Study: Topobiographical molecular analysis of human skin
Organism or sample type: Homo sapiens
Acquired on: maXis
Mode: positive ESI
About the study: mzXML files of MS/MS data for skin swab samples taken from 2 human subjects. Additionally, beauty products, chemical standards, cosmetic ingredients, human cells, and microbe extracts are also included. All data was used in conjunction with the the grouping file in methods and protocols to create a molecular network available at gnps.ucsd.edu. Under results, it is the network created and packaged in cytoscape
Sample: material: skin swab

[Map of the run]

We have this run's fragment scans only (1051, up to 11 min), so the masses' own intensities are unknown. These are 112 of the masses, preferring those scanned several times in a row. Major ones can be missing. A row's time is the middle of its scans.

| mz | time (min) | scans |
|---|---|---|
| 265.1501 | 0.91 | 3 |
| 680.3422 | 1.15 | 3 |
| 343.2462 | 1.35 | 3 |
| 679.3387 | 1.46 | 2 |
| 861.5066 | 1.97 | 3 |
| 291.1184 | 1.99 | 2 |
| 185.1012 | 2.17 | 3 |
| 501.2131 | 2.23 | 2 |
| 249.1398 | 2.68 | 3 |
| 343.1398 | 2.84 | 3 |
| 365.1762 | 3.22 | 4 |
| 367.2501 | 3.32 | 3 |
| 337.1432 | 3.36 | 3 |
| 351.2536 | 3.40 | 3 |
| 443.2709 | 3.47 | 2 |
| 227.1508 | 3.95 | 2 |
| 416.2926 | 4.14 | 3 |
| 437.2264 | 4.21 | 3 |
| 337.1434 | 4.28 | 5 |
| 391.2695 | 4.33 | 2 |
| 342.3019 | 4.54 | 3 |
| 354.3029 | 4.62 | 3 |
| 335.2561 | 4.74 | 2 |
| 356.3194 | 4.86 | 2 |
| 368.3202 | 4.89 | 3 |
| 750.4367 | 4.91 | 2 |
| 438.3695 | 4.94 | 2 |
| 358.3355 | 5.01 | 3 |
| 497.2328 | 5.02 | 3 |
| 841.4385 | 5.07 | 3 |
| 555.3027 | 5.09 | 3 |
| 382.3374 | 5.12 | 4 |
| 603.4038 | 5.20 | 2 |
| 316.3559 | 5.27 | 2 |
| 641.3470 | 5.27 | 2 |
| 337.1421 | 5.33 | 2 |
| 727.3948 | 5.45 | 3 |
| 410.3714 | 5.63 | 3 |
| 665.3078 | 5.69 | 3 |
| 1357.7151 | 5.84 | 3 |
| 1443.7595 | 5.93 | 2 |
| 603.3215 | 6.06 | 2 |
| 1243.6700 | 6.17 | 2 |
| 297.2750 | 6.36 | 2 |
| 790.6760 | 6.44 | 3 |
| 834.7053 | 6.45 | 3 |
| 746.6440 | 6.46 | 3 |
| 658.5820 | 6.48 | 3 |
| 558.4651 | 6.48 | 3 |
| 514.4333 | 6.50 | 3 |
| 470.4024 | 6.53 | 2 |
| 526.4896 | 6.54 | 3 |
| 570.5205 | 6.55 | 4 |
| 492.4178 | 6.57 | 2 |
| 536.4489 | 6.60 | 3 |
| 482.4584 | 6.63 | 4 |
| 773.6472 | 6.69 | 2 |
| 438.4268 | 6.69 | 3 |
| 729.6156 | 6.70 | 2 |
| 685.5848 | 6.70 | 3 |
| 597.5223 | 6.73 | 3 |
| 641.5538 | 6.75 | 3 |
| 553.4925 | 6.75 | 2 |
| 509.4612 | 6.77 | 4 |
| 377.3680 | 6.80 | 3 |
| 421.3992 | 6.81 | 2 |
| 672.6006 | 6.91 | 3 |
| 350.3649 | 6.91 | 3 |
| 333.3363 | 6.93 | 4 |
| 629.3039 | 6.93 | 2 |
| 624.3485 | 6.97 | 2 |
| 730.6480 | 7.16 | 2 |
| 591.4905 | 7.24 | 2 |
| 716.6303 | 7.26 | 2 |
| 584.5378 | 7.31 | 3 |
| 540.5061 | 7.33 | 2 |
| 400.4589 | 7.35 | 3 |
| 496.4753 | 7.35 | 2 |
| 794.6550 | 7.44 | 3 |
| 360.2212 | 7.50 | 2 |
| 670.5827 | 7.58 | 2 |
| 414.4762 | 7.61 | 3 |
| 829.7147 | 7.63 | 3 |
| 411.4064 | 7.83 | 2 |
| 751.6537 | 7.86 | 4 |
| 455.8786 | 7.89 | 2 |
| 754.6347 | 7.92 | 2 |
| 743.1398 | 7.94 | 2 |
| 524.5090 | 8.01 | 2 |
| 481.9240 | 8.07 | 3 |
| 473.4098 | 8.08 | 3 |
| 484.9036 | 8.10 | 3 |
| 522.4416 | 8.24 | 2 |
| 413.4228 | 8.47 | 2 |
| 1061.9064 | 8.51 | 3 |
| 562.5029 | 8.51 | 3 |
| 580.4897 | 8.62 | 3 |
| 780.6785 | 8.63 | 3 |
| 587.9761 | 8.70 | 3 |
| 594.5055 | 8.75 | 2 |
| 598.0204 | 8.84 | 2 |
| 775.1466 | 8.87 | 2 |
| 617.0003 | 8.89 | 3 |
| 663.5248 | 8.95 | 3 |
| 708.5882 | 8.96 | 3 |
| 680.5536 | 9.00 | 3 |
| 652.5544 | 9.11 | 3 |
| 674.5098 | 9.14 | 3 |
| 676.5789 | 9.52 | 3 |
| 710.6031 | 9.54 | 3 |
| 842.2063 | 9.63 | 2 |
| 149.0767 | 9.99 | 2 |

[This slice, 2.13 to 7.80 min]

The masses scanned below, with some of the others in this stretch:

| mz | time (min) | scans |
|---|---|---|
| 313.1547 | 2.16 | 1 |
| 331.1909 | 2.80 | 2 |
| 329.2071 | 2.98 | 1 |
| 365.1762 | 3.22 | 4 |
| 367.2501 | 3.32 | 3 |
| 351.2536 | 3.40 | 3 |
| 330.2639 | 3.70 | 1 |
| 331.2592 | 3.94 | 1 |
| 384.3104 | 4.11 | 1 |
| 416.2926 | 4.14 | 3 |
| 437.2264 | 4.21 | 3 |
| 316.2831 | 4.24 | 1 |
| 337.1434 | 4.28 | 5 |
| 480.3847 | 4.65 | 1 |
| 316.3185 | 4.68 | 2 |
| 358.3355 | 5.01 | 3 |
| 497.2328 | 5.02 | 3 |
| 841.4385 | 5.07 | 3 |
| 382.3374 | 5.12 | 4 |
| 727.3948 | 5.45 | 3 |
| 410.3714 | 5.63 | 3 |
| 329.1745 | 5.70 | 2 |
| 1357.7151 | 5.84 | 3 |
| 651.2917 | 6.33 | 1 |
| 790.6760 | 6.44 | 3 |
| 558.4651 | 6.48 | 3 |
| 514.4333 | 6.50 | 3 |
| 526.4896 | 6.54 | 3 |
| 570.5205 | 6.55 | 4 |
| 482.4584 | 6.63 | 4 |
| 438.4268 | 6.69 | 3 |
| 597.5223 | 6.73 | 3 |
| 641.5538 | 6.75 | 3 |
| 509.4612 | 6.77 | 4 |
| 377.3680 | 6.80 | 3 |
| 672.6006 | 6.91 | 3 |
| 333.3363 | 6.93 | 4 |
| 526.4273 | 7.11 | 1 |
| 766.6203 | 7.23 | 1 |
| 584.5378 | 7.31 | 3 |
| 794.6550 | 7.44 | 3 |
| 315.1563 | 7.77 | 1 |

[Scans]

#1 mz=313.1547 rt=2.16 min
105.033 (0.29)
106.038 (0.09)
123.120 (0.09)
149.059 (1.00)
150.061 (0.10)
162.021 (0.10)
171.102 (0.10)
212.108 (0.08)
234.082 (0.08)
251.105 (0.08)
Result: Best ion formula, uncertain: C18H21N2O3+.
Peak assignments: 105.033 = C7H5O+; 149.059 = C9H9O2+ (C9H12N2O lost); 171.102 = C9H15O3+ (C9H6N2 lost); 212.108 = C14H14NO+ (C4H7NO2 lost); 251.105 = C17H15O2+ (CH6N2O lost)

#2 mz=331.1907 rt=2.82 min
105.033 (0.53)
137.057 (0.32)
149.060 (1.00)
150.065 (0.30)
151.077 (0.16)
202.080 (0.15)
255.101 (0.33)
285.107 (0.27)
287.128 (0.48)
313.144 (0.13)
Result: Best ion formula, uncertain: C20H27O4+.
Chance of each structure for C20H26O4 [M+H]+: dihydroguaiaretic acid, COc1cc(CC(C)C(C)Cc2ccc(O)c(OC)c2)ccc1O, p=0.24; other, p=0.76
Peak assignments: 105.033 = C7H5O+; 137.057 = C8H9O2+ (C12H18O2 lost); 149.060 = C9H9O2+ (C11H18O2 lost); 287.128 = C17H19O4+ (C3H8 lost)

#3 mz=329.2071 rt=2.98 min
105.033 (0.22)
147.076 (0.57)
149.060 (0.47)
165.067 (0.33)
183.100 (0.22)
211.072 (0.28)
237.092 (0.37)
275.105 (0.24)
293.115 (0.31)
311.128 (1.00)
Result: Best ion formula, uncertain: C16H29N2O5+. This scan alone may not settle the call. Some main peaks are unassigned, so the spectrum may be mixed.

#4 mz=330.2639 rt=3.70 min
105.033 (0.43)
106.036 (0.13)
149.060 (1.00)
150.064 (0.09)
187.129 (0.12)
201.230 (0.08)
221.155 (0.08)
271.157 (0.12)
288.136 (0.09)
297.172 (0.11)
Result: Best ion formula, uncertain: C18H36NO4+.
Peak assignments: 105.033 = C7H5O+; 149.060 = C9H9O2+

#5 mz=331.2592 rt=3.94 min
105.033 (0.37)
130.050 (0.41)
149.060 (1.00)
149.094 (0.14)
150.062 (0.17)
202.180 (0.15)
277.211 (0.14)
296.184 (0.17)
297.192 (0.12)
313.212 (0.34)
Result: Best ion formula, uncertain: C20H36NaO2+. Another ion of the same compound would help confirm this.

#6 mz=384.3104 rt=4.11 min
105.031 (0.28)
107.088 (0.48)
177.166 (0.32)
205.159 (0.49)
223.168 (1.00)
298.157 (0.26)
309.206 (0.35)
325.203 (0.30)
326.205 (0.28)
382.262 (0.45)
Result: Best ion formula, uncertain: C22H42NO4+.

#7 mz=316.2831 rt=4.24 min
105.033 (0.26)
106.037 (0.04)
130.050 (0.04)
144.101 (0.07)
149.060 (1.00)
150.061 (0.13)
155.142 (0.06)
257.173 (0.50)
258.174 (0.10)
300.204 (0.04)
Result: Best ion formula, uncertain: C18H38NO3+. Another ion of the same compound would help confirm this.

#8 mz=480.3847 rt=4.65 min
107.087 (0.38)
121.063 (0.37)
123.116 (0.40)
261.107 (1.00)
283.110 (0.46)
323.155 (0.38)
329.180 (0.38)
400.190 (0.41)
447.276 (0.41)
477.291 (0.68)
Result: Best ion formula, uncertain: C29H52NO4+. The selected precursor is its M+2 isotope peak.

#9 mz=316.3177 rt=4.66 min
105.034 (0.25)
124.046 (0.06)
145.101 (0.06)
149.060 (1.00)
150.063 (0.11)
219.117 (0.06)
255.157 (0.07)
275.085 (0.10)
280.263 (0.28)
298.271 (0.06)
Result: Best ion formula, uncertain: C19H42NO2+. This scan alone may not settle the call.

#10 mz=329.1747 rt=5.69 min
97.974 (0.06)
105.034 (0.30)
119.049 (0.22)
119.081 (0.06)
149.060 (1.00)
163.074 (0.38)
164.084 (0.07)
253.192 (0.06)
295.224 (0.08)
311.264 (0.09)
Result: Best ion formula, uncertain: C20H25O4+. This scan alone may not settle the call.
Peak assignments: 105.034 = C7H5O+; 119.049 = C8H7O+; 149.060 = C9H9O2+ (C11H16O2 lost); 163.074 = C10H11O2+ (C10H14O2 lost)

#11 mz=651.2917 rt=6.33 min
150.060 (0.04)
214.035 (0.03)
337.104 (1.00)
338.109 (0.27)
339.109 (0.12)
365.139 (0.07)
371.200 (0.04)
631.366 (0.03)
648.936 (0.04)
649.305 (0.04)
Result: Best ion formula, uncertain: C38H44NaO8+. Another ion of the same compound would help confirm this.
Peak assignments: 365.139 = C22H21O5+

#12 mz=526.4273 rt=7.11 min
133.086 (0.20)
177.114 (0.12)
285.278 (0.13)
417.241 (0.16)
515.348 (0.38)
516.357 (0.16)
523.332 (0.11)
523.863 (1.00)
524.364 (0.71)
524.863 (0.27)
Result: Best ion formula, uncertain: C27H60NO8+. This scan alone may not settle the call. Some main peaks are unassigned, so the spectrum may be mixed.

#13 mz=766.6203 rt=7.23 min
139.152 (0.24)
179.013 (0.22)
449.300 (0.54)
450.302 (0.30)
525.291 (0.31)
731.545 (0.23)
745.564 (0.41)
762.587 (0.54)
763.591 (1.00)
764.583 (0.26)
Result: Best ion formula, uncertain: C45H84NO8+.

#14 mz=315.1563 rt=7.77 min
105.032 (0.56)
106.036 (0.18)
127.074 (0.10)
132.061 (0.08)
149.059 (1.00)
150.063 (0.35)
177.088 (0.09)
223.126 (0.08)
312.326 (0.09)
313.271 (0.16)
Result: Best ion formula, uncertain: C17H24NaO4+.
Chance of each structure for C17H24O4 [M+Na]+: 2-octanoyloxyethyl benzoate, CCCCCCCC(=O)OCCOC(=O)c1ccccc1, p=0.19; 2-(2-ethylhexanoyloxy)ethyl benzoate, CCCCC(CC)C(=O)OCCOC(=O)c1ccccc1, p=0.05; other, p=0.76
Peak assignments: 149.059 = C9H9O2+ (C8H15NaO2 lost)

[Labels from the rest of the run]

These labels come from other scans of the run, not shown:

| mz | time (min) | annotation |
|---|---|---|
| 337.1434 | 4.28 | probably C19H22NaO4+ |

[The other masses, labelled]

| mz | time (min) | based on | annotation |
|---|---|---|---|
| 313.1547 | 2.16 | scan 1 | tentatively C18H21N2O3+ |
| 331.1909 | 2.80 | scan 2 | tentatively C20H27O4+ |
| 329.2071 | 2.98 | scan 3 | tentatively C16H29N2O5+ (the spectrum may be mixed) |
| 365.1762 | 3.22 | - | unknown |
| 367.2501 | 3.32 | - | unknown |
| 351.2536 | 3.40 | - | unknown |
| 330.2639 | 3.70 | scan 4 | tentatively C18H36NO4+ |
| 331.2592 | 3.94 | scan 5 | tentatively C20H36NaO2+ |
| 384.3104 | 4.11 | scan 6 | tentatively C22H42NO4+ |
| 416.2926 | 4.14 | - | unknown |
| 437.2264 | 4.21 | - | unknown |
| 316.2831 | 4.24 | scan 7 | tentatively C18H38NO3+ |
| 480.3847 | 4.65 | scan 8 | perhaps an isotope peak of C29H52NO4+ |
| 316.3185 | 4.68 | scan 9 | tentatively C19H42NO2+ |
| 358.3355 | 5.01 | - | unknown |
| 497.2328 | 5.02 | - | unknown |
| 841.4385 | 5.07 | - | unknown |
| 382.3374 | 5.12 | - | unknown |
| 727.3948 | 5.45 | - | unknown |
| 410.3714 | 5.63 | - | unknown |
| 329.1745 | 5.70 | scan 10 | tentatively C20H25O4+ |
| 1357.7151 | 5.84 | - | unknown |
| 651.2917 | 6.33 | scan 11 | tentatively C38H44NaO8+ |
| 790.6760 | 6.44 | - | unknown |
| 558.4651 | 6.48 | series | likely a PEG-type polymer or detergent, one of a series with steps of C2H4O |
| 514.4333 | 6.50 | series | likely a PEG-type polymer or detergent, one of a series with steps of C2H4O |
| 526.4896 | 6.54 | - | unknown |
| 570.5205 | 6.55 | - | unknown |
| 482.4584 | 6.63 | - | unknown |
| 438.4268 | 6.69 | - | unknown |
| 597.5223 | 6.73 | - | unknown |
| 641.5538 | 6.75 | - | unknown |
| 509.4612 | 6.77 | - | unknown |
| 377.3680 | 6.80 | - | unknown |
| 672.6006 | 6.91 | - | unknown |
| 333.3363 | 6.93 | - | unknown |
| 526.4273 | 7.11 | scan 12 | tentatively C27H60NO8+ (the spectrum may be mixed) |
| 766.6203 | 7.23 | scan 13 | tentatively C45H84NO8+ |
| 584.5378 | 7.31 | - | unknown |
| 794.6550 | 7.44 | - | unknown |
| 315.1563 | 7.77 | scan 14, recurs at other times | tentatively C17H24NaO4+ (perhaps background, or a peak's tail) |